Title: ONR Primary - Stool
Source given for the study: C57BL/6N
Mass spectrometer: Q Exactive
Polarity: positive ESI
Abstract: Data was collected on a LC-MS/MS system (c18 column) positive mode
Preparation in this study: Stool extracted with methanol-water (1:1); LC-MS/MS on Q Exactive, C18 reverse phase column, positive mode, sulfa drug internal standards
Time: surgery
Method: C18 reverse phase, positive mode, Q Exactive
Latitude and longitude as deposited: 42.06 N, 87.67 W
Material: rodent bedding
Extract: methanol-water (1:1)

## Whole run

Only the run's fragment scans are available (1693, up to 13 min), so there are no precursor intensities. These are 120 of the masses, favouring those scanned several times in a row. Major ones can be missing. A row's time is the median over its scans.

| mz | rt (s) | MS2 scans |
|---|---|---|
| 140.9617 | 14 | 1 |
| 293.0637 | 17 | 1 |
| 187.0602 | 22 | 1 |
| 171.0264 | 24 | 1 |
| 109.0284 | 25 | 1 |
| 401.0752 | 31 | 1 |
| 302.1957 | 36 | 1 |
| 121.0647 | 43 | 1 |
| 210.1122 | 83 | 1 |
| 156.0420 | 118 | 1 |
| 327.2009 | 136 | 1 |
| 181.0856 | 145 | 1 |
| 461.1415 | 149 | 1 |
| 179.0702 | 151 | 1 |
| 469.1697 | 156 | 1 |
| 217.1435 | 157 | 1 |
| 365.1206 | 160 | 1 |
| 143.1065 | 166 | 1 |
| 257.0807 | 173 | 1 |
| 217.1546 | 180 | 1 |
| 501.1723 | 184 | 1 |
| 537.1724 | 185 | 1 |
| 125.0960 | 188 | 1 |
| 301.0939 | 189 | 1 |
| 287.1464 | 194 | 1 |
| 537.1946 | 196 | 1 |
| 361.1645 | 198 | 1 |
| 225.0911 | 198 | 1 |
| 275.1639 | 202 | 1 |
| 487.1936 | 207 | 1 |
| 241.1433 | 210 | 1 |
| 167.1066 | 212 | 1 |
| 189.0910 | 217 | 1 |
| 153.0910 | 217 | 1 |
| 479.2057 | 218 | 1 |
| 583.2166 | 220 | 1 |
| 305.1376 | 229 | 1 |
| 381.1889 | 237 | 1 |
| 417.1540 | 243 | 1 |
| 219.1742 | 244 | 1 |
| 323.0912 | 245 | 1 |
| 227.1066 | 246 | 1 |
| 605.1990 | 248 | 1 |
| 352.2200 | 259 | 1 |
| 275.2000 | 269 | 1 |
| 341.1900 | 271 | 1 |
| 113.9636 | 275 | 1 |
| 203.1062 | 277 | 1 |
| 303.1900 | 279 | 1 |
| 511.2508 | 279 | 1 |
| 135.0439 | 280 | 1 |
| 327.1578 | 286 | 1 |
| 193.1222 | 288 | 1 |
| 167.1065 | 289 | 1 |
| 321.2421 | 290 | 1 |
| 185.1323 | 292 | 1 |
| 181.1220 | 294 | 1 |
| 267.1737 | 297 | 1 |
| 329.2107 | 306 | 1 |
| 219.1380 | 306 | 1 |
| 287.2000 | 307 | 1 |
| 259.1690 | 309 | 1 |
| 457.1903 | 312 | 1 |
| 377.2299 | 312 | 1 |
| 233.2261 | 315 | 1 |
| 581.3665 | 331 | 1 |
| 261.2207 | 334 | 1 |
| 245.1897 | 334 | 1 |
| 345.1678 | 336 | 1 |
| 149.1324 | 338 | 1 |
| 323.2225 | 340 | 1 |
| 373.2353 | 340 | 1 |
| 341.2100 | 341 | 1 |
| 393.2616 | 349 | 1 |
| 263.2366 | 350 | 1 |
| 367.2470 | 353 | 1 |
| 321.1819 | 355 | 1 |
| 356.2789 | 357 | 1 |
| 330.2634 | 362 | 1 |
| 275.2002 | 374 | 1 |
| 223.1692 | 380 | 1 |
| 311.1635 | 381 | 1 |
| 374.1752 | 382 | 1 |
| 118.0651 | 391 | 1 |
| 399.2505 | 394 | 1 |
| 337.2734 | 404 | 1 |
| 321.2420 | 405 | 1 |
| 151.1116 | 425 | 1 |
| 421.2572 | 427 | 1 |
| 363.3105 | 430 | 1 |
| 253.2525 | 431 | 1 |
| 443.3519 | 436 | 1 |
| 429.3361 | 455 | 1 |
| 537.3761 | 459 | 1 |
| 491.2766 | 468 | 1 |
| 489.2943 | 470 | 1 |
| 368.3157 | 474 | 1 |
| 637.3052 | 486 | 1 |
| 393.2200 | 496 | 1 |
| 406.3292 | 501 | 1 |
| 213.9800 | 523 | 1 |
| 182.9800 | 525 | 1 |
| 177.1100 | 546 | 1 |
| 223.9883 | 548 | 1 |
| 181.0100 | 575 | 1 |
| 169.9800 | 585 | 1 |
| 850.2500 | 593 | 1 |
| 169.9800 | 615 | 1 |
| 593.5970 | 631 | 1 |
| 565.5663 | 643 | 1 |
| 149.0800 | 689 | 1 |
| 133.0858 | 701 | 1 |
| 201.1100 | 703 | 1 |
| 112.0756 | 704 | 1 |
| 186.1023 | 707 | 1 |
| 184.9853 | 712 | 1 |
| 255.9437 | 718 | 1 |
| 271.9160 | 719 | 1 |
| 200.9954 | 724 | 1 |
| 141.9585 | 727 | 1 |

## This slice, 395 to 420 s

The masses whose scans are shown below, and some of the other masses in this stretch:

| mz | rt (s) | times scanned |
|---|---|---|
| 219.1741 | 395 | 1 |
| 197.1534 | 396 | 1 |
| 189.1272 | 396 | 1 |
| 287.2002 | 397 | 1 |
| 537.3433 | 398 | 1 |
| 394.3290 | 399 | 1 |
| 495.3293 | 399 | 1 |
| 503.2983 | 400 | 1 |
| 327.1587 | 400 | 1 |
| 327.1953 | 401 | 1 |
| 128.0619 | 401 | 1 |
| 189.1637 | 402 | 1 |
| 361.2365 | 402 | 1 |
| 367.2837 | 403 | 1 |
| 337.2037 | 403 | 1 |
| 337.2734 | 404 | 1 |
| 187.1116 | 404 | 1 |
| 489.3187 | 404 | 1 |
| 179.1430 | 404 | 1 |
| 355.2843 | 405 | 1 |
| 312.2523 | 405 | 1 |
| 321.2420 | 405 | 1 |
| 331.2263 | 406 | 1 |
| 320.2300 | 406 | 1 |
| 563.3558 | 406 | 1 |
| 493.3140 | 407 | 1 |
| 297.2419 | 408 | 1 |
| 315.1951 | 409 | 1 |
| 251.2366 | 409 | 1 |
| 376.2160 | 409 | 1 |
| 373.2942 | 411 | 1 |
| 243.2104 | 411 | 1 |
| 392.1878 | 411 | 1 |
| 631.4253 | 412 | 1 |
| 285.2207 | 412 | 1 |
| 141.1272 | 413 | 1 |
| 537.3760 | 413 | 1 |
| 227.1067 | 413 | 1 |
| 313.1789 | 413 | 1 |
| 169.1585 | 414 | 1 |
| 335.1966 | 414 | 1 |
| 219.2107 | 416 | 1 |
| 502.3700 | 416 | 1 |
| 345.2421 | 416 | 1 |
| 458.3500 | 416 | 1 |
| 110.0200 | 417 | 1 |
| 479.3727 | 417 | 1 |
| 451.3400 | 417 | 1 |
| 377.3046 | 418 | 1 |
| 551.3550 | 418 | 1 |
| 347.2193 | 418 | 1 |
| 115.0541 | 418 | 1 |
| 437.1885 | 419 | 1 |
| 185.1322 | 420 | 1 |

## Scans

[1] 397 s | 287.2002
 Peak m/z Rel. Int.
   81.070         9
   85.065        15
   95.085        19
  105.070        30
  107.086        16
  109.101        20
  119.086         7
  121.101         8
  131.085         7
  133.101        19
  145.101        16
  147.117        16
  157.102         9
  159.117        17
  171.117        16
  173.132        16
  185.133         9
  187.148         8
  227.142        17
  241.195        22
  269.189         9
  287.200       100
Composition C19H27O2+; not identified further. A better scan would help confirm this. Estimated probability 0.98.
Peak formulas, by exact mass:
- 81.070 = C6H9+
- 85.065 = C5H9O+
- 95.085 = C7H11+
- 105.070 = C8H9+
- 107.086 = C8H11+
- 109.101 = C8H13+
- 119.086 = C9H11+
- 121.101 = C9H13+
- 131.085 = C10H11+
- 133.101 = C10H13+
- 145.101 = C11H13+
- 147.117 = C11H15+
- 157.102 = C12H13+
- 159.117 = C12H15+
- 171.117 = C13H15+
- 173.132 = C13H17+
- 185.133 = C14H17+
- 187.148 = C14H19+
- 227.142 = C16H19O+ (loss of C3H8O)
- 241.195 = C18H25+ (loss of CH2O2)
- 269.189 = C19H25O+ (loss of H2O)
- 287.200 = C19H27O2+ precursor

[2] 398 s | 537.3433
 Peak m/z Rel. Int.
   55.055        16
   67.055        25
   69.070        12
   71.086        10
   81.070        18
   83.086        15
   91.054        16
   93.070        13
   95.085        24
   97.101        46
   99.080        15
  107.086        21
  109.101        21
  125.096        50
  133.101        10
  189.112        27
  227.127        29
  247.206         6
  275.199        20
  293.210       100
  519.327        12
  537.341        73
Small ions: 133.101 C10H13+, 125.096 C8H13O+, 109.101 C8H13+, 107.086 C8H11+, 99.080 C6H11O+, 97.101 C7H13+, 95.085 C7H11+, 93.070 C7H9+, 91.054 C7H7+, 83.086 C6H11+, 81.070 C6H9+, 71.086 C5H11+, 69.070 C5H9+, 67.055 C5H7+, 55.055 C4H7+. Possible markers: 91.054 (benzyl or tropylium). Ranked ion formulas (unconfirmed): C30H49O8+, score 0.17.

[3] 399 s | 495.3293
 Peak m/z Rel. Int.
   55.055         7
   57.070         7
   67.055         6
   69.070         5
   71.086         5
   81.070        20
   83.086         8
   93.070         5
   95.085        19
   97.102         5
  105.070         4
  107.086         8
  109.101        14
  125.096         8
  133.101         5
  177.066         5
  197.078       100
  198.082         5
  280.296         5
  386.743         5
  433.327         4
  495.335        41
Small ions: 125.096 C8H13O+, 109.101 C8H13+, 97.102 C7H13+, 95.085 C7H11+, 83.086 C6H11+, 81.070 C6H9+, 71.086 C5H11+, 67.055 C5H7+, 57.070 C4H9+.

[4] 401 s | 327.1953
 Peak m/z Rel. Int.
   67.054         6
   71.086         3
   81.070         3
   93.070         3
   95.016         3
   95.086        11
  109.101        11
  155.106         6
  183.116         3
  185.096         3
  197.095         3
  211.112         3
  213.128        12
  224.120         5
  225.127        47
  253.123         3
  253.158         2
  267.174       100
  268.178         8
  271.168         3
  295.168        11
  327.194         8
Likely formula C21H26O3 ([M+H]+, ion C21H27O3+). Estimated probability 0.71. Class: Prenol lipids.
Candidates, with the chance of each:
- COC(=O)C1(C)CCCC2(C)C1=CC(=O)c1cc(C(C)C)ccc12 as [M+H]+ 0.44
- COC(=O)C1(C)CCCC2(C)c3ccc(C(C)C)cc3C(=O)C(O)C12 as [M+H-H2O]+ 0.16
- something else 0.40
Peak formulas, by exact mass:
- 67.054 = C5H7+
- 95.086 = C7H11+
- 109.101 = C8H13+
- 155.106 = C9H15O2+
- 213.128 = C15H17O+
- 225.127 = C16H17O+
- 267.174 = C19H23O+ (loss of C2H4O2)
- 295.168 = C20H23O2+ (loss of CH4O)
- 327.194 = C21H27O3+ precursor

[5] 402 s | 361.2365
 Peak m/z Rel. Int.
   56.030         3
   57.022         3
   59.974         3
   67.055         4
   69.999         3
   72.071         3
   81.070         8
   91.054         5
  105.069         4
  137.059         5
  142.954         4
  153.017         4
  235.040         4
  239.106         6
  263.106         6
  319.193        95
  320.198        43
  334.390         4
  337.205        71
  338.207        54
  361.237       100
Small ions: 91.054 C7H7+, 81.070 C6H9+.

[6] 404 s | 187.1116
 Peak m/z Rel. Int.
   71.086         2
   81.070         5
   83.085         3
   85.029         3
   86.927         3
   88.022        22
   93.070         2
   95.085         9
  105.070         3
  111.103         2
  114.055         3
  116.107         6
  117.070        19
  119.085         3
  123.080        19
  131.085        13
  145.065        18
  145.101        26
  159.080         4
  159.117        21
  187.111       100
Composition C13H15O+; not identified further. Estimated probability 0.99.
Peak formulas, by exact mass:
- 71.086 = C5H11+
- 81.070 = C6H9+
- 83.085 = C6H11+
- 93.070 = C7H9+ (loss of C6H6O)
- 95.085 = C7H11+ (loss of C6H4O)
- 105.070 = C8H9+ (loss of C5H6O)
- 117.070 = C9H9+ (loss of C4H6O)
- 119.085 = C9H11+ (loss of C4H4O)
- 123.080 = C8H11O+ (loss of C5H4)
- 131.085 = C10H11+ (loss of C3H4O)
- 145.065 = C10H9O+ (loss of C3H6)
- 145.101 = C11H13+ (loss of C2H2O)
- 159.080 = C11H11O+ (loss of C2H4)
- 159.117 = C12H15+ (loss of CO)
- 187.111 = C13H15O+ precursor

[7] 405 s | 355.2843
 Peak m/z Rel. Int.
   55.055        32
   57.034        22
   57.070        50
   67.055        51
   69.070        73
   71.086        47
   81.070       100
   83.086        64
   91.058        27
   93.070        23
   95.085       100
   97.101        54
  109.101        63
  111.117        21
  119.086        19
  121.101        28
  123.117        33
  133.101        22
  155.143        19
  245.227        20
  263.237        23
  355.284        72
Likely formula C21H38O4 ([M+H]+, ion C21H39O4+). Estimated probability 0.94. Class: Fatty Acyls.
Peak formulas, by exact mass:
- 55.055 = C4H7+
- 57.034 = C3H5O+
- 57.070 = C4H9+
- 67.055 = C5H7+
- 69.070 = C5H9+
- 71.086 = C5H11+
- 81.070 = C6H9+
- 83.086 = C6H11+
- 93.070 = C7H9+
- 95.085 = C7H11+
- 97.101 = C7H13+
- 109.101 = C8H13+
- 111.117 = C8H15+
- 119.086 = C9H11+
- 121.101 = C9H13+
- 123.117 = C9H15+
- 133.101 = C10H13+
- 155.143 = C10H19O+
- 245.227 = C18H29+
- 263.237 = C18H31O+ (loss of C3H8O3)
- 355.284 = C21H39O4+ precursor

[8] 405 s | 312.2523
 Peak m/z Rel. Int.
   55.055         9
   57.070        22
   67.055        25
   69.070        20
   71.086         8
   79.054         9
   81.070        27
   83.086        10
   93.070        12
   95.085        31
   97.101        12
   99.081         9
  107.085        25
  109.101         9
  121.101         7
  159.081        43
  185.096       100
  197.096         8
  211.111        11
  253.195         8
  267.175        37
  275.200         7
Likely formula C18H30O3 ([M+NH4]+, ion C18H34NO3+). Estimated probability 0.90.
Peak formulas, by exact mass:
- 55.055 = C4H7+
- 57.070 = C4H9+
- 67.055 = C5H7+
- 69.070 = C5H9+
- 71.086 = C5H11+
- 79.054 = C6H7+
- 81.070 = C6H9+
- 83.086 = C6H11+
- 93.070 = C7H9+
- 95.085 = C7H11+
- 97.101 = C7H13+
- 99.081 = C6H11O+
- 107.085 = C8H11+
- 109.101 = C8H13+
- 121.101 = C9H13+
- 159.081 = C11H11O+

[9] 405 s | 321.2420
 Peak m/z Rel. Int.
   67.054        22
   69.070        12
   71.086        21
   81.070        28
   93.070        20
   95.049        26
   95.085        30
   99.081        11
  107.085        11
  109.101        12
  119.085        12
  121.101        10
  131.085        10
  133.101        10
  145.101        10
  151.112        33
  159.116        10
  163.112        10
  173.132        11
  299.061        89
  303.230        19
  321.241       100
Composition C20H33O3+; not identified further. Estimated probability 1.00.
Peak formulas, by exact mass:
- 67.054 = C5H7+
- 69.070 = C5H9+
- 71.086 = C5H11+
- 81.070 = C6H9+
- 93.070 = C7H9+
- 95.049 = C6H7O+
- 95.085 = C7H11+
- 99.081 = C6H11O+
- 107.085 = C8H11+
- 109.101 = C8H13+
- 119.085 = C9H11+
- 121.101 = C9H13+
- 131.085 = C10H11+
- 133.101 = C10H13+
- 145.101 = C11H13+
- 151.112 = C10H15O+
- 159.116 = C12H15+
- 163.112 = C11H15O+
- 173.132 = C13H17+
- 321.241 = C20H33O3+ precursor

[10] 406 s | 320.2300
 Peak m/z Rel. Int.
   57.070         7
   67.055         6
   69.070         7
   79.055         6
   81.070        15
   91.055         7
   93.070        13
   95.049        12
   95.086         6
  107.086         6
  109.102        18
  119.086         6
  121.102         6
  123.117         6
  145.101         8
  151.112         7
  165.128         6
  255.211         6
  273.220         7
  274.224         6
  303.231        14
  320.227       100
Neutral losses: CH2O2 to 274.224. Small ions: 165.128 C11H17O+, 151.112 C10H15O+, 123.117 C9H15+, 121.102 C9H13+, 119.086 C9H11+, 109.102 C8H13+, 107.086 C8H11+, 95.086 C7H11+, 95.049 C6H7O+, 93.070 C7H9+, 91.055 C7H7+, 81.070 C6H9+, 79.055 C6H7+, 69.070 C5H9+, 67.055 C5H7+, 57.070 C4H9+. Possible markers: 91.055 (benzyl or tropylium).

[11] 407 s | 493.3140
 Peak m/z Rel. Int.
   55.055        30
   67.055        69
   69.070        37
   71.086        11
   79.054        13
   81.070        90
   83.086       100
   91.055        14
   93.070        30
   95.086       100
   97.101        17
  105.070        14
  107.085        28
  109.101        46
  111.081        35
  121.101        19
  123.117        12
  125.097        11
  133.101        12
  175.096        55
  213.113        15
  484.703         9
Small ions: 133.101 C10H13+, 123.117 C9H15+, 121.101 C9H13+, 111.081 C7H11O+, 109.101 C8H13+, 107.085 C8H11+, 105.070 C8H9+, 97.101 C7H13+, 95.086 C7H11+, 93.070 C7H9+, 91.055 C7H7+, 83.086 C6H11+, 81.070 C6H9+, 79.054 C6H7+, 71.086 C5H11+, 69.070 C5H9+, 67.055 C5H7+, 55.055 C4H7+. Ranked ion formulas (unconfirmed): C28H45O7+, score 0.24.

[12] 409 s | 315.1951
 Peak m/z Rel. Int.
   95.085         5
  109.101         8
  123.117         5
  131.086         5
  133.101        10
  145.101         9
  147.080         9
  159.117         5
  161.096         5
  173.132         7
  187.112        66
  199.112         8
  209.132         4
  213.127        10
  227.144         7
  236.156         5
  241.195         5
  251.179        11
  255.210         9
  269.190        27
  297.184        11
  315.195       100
[M+H]+ of C20H26O3; a weak lead is CC(C)c1ccc2c(c1)C(=O)CC1C(C)(C(=O)O)CCCC21C or something close to it. Estimated probability 0.58. Class: Prenol lipids.
Candidates for C20H26O3 [M+H]+, with the chance of each:
- CC(C)c1ccc2c(c1)C(=O)CC1C(C)(C(=O)O)CCCC21C 0.47
- CC(C)c1ccc2c(c1)C(=O)CC1C(C)(OC=O)CCCC21C 0.08
- 12-Oxograndiflorenic acid, C=C1CC23CCC4C(C)(C(=O)O)CCCC4(C)C2=CC(=O)C1C3 0.06
- CC(C)c1ccc2c(c1)CC(=O)C1C(C)(C(=O)O)CCCC21C 0.05
- CC(C)c1ccc2c(c1)C(=O)CC1(C)C(C(=O)O)CCCC21C 0.04
- something else 0.30
Peak formulas, by exact mass:
- 95.085 = C7H11+
- 109.101 = C8H13+
- 123.117 = C9H15+
- 131.086 = C10H11+
- 133.101 = C10H13+
- 145.101 = C11H13+
- 147.080 = C10H11O+
- 159.117 = C12H15+
- 161.096 = C11H13O+
- 173.132 = C13H17+
- 187.112 = C13H15O+
- 199.112 = C14H15O+
- 209.132 = C16H17+
- 213.127 = C15H17O+
- 227.144 = C16H19O+ (loss of C4H8O2)
- 241.195 = C18H25+ (loss of C2H2O3)
- 251.179 = C19H23+ (loss of CH2O2 + H2O)
- 269.190 = C19H25O+ (loss of CH2O2)
- 297.184 = C20H25O2+ (loss of H2O)
- 315.195 = C20H27O3+ precursor

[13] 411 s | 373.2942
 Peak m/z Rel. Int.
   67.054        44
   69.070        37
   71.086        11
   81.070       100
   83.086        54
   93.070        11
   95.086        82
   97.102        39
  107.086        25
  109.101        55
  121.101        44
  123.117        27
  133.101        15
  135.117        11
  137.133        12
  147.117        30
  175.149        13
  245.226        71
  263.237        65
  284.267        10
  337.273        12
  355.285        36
A weak lead: MG 18:1;O, C21H40O5, [M+H]+. Estimated probability 0.66.
Peak formulas, by exact mass:
- 67.054 = C5H7+
- 69.070 = C5H9+
- 71.086 = C5H11+
- 81.070 = C6H9+
- 83.086 = C6H11+
- 93.070 = C7H9+
- 95.086 = C7H11+
- 97.102 = C7H13+
- 107.086 = C8H11+
- 109.101 = C8H13+
- 121.101 = C9H13+
- 123.117 = C9H15+
- 133.101 = C10H13+
- 135.117 = C10H15+
- 137.133 = C10H17+
- 147.117 = C11H15+
- 175.149 = C13H19+
- 245.226 = C18H29+
- 263.237 = C18H31O+
- 337.273 = C21H37O3+ (loss of 2 H2O)
- 355.285 = C21H39O4+ (loss of H2O)

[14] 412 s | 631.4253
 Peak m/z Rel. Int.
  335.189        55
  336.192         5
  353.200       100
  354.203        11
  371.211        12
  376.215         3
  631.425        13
Ranked ion formulas (unconfirmed): C34H65O6P2+, score 0.10.

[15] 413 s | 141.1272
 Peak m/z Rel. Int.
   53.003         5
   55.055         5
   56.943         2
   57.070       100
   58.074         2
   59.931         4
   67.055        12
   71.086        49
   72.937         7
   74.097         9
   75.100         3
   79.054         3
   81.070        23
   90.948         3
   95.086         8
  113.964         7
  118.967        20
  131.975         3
Composition C9H17O+; not identified further. Estimated probability 1.00.
Peak formulas, by exact mass:
- 55.055 = C4H7+ (loss of C5H10O)
- 57.070 = C4H9+ (loss of C5H8O)
- 67.055 = C5H7+ (loss of C4H10O)
- 71.086 = C5H11+ (loss of C4H6O)
- 81.070 = C6H9+ (loss of C3H8O)
- 95.086 = C7H11+ (loss of C2H6O)

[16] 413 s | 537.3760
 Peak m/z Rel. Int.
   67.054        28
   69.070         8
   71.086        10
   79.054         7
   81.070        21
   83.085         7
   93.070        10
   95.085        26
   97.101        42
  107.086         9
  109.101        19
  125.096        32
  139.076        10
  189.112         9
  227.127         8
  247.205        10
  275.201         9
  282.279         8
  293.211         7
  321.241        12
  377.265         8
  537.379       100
Small ions: 139.076 C8H11O2+, 125.096 C8H13O+, 109.101 C8H13+, 107.086 C8H11+, 97.101 C7H13+, 95.085 C7H11+, 93.070 C7H9+, 83.085 C6H11+, 81.070 C6H9+, 79.054 C6H7+, 71.086 C5H11+, 69.070 C5H9+, 67.054 C5H7+.

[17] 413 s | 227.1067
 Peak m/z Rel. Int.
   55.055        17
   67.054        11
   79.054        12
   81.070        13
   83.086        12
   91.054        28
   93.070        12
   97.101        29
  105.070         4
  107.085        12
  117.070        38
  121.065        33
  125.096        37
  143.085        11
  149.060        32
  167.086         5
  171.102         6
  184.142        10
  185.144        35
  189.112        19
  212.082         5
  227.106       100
Likely formula C15H14O2 ([M+H]+, ion C15H15O2+). Estimated probability 0.71.
Candidates for C15H14O2 [M+H]+, with the chance of each:
- Pinosylvin methyl ether, COc1cc(O)cc(C=Cc2ccccc2)c1 0.29
- 2-methyl-2-phenyl-3H-1-benzofuran-5-ol, CC1(c2ccccc2)Cc2cc(O)ccc2O1 0.04
- 4-[(1S)-1-phenylprop-2-enyl]benzene-1,3-diol, C=CC(c1ccccc1)c1ccc(O)cc1O 0.04
- something else 0.63
Peak formulas, by exact mass:
- 55.055 = C4H7+
- 67.054 = C5H7+
- 79.054 = C6H7+
- 81.070 = C6H9+
- 91.054 = C7H7+
- 93.070 = C7H9+
- 105.070 = C8H9+
- 107.085 = C8H11+
- 117.070 = C9H9+
- 121.065 = C8H9O+
- 143.085 = C11H11+ (loss of C4H4O2)
- 149.060 = C9H9O2+ (loss of C6H6)
- 167.086 = C13H11+ (loss of C2H4O2)
- 212.082 = C14H12O2+•
- 227.106 = C15H15O2+ precursor

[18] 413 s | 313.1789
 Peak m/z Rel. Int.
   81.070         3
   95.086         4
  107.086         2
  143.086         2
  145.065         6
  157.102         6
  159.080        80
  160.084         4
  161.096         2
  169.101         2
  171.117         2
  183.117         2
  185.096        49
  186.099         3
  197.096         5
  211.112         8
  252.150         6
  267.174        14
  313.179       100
Likely formula C20H24O3 ([M+H]+, ion C20H25O3+). Estimated probability 0.82. Class: Prenol lipids.
Candidates, with the chance of each:
- C=C(C)c1ccc2c(c1)C(=O)CC1C(C)(C(=O)O)CCCC21C as [M+H]+ (in silico) 0.09
- 15-Hydroxy-7-oxodehydroabietic acid, CC(C)(O)c1ccc2c(c1)C(=O)CC1C(C)(C(=O)O)CCCC21C as [M+H-H2O]+ 0.08
- something else 0.83
Peak formulas, by exact mass:
- 95.086 = C7H11+
- 145.065 = C10H9O+
- 157.102 = C12H13+
- 159.080 = C11H11O+
- 185.096 = C13H13O+
- 197.096 = C14H13O+
- 211.112 = C15H15O+
- 267.174 = C19H23O+ (loss of CH2O2)
- 313.179 = C20H25O3+ precursor

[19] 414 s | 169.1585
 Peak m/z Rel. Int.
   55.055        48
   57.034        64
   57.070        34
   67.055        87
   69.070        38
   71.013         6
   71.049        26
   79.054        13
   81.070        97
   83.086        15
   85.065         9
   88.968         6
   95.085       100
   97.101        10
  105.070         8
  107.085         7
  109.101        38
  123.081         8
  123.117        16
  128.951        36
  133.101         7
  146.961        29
Composition C11H21O+; not identified further. Estimated probability 1.00.
Peak formulas, by exact mass:
- 55.055 = C4H7+
- 57.034 = C3H5O+
- 57.070 = C4H9+
- 67.055 = C5H7+
- 69.070 = C5H9+
- 71.049 = C4H7O+ (loss of C7H14)
- 79.054 = C6H7+
- 81.070 = C6H9+ (loss of C5H12O)
- 83.086 = C6H11+ (loss of C5H10O)
- 85.065 = C5H9O+ (loss of C6H12)
- 95.085 = C7H11+ (loss of C4H10O)
- 97.101 = C7H13+ (loss of C4H8O)
- 107.085 = C8H11+
- 109.101 = C8H13+ (loss of C3H8O)
- 123.117 = C9H15+ (loss of C2H6O)

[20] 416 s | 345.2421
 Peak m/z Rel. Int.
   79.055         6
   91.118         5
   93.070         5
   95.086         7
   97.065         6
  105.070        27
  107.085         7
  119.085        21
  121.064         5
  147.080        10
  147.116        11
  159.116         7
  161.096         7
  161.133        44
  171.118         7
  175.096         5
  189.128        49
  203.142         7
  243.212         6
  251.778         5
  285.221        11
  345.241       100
Composition C22H33O3+; not identified further. Estimated probability 1.00.
Peak formulas, by exact mass:
- 79.055 = C6H7+
- 93.070 = C7H9+
- 95.086 = C7H11+
- 97.065 = C6H9O+
- 105.070 = C8H9+
- 107.085 = C8H11+
- 119.085 = C9H11+
- 121.064 = C8H9O+
- 147.080 = C10H11O+
- 147.116 = C11H15+
- 161.096 = C11H13O+
- 161.133 = C12H17+
- 171.118 = C13H15+
- 189.128 = C13H17O+
- 285.221 = C20H29O+ (loss of C2H4O2)
- 345.241 = C22H33O3+ precursor

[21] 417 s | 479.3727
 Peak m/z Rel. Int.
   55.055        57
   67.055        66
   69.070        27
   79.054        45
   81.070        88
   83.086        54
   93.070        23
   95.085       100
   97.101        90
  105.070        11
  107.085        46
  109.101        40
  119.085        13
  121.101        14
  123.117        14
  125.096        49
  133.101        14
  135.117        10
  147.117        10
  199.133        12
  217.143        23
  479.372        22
Composition C29H51O5+; not identified further. Estimated probability 0.97.
Peak formulas, by exact mass:
- 55.055 = C4H7+
- 67.055 = C5H7+
- 69.070 = C5H9+
- 79.054 = C6H7+
- 81.070 = C6H9+
- 83.086 = C6H11+
- 93.070 = C7H9+
- 95.085 = C7H11+
- 97.101 = C7H13+
- 105.070 = C8H9+
- 107.085 = C8H11+
- 109.101 = C8H13+
- 119.085 = C9H11+
- 121.101 = C9H13+
- 123.117 = C9H15+
- 125.096 = C8H13O+
- 133.101 = C10H13+
- 135.117 = C10H15+
- 147.117 = C11H15+
- 199.133 = C11H19O3+
- 217.143 = C11H21O4+
- 479.372 = C29H51O5+ precursor

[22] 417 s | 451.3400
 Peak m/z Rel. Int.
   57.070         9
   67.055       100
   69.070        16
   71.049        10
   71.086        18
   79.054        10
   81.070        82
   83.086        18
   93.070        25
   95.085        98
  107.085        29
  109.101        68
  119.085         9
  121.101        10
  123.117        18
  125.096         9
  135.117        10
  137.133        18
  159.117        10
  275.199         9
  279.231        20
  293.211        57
Composition C27H47O5+; not identified further. Estimated probability 0.98.
Peak formulas, by exact mass:
- 57.070 = C4H9+
- 67.055 = C5H7+
- 69.070 = C5H9+
- 71.049 = C4H7O+
- 71.086 = C5H11+
- 79.054 = C6H7+
- 81.070 = C6H9+
- 83.086 = C6H11+
- 93.070 = C7H9+
- 95.085 = C7H11+
- 107.085 = C8H11+
- 109.101 = C8H13+
- 119.085 = C9H11+
- 121.101 = C9H13+
- 123.117 = C9H15+
- 125.096 = C8H13O+
- 135.117 = C10H15+
- 137.133 = C10H17+
- 159.117 = C12H15+
- 279.231 = C18H31O2+
- 293.211 = C18H29O3+

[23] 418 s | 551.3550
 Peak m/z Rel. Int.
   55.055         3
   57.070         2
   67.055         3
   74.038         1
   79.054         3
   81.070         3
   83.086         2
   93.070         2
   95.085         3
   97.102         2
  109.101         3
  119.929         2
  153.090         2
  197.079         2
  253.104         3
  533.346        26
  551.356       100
Tentative composition C29H52NaO8+. Estimated probability 0.79.
Peak formulas, by exact mass:
- 55.055 = C4H7+
- 57.070 = C4H9+
- 67.055 = C5H7+
- 79.054 = C6H7+
- 81.070 = C6H9+
- 83.086 = C6H11+
- 93.070 = C7H9+
- 95.085 = C7H11+
- 97.102 = C7H13+
- 109.101 = C8H13+
- 153.090 = C9H13O2+
- 197.079 = C8H14NaO4+
- 253.104 = C11H18NaO5+
- 533.346 = C29H50NaO7+ (loss of H2O)
- 551.356 = C29H52NaO8+ precursor

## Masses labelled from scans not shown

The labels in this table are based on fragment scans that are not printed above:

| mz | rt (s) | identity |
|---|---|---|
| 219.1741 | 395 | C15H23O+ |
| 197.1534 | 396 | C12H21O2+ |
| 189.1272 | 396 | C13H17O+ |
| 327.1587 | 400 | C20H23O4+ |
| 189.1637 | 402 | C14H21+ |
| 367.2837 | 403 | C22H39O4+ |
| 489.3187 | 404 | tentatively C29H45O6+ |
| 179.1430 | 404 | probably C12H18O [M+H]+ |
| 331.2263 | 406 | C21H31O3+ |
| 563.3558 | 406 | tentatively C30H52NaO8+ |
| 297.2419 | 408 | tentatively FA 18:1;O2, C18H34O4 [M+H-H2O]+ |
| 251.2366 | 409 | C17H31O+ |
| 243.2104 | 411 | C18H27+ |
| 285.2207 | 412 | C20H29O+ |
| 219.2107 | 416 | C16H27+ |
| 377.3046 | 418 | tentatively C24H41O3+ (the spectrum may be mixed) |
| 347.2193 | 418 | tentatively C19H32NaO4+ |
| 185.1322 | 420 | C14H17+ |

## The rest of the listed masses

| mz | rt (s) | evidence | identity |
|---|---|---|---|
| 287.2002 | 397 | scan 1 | probably C19H27O2+ |
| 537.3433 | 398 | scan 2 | unassigned |
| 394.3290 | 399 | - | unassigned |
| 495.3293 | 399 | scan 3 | unassigned |
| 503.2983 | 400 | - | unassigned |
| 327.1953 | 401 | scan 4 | probably C21H26O3 [M+H]+ |
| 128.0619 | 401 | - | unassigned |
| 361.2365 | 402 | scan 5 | unassigned |
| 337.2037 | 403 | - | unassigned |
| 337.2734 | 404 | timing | probably [M+H-H2O]+ of the molecule that gives 355.2843 (C21H38O4) |
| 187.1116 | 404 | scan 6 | C13H15O+ |
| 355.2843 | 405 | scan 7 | probably C21H38O4 [M+H]+ |
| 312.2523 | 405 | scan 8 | probably C18H30O3 [M+NH4]+ |
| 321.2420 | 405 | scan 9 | C20H33O3+ |
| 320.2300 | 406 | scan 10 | unassigned |
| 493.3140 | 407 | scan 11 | unassigned |
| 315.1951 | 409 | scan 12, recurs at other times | tentatively CC(C)c1ccc2c(c1)C(=O)CC1C(C)(C(=O)O)CCCC21C or an isomer, C20H26O3 [M+H]+ (perhaps background, or a peak's tail) |
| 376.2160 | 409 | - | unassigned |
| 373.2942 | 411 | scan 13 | tentatively MG 18:1;O, C21H40O5 [M+H]+ |
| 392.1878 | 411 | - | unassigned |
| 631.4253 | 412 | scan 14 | unassigned |
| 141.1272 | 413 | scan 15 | C9H17O+ |
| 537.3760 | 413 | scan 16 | unassigned |
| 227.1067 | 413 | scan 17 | probably C15H14O2 [M+H]+ |
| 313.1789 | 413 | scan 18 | probably C20H24O3 [M+H]+ |
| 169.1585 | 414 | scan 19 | C11H21O+ |
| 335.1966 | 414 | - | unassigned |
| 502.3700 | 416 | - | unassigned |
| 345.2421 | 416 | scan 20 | C22H33O3+ |
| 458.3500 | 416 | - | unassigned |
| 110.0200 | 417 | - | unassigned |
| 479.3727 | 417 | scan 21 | C29H51O5+ |
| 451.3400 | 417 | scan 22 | C27H47O5+ |
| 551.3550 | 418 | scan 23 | tentatively C29H52NaO8+ |
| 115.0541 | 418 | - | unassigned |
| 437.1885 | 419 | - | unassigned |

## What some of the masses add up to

- At 405 s, 2 masses probably come from one molecule, C21H38O4: 355.2843 [M+H]+ and 337.2734 [M+H-H2O]+.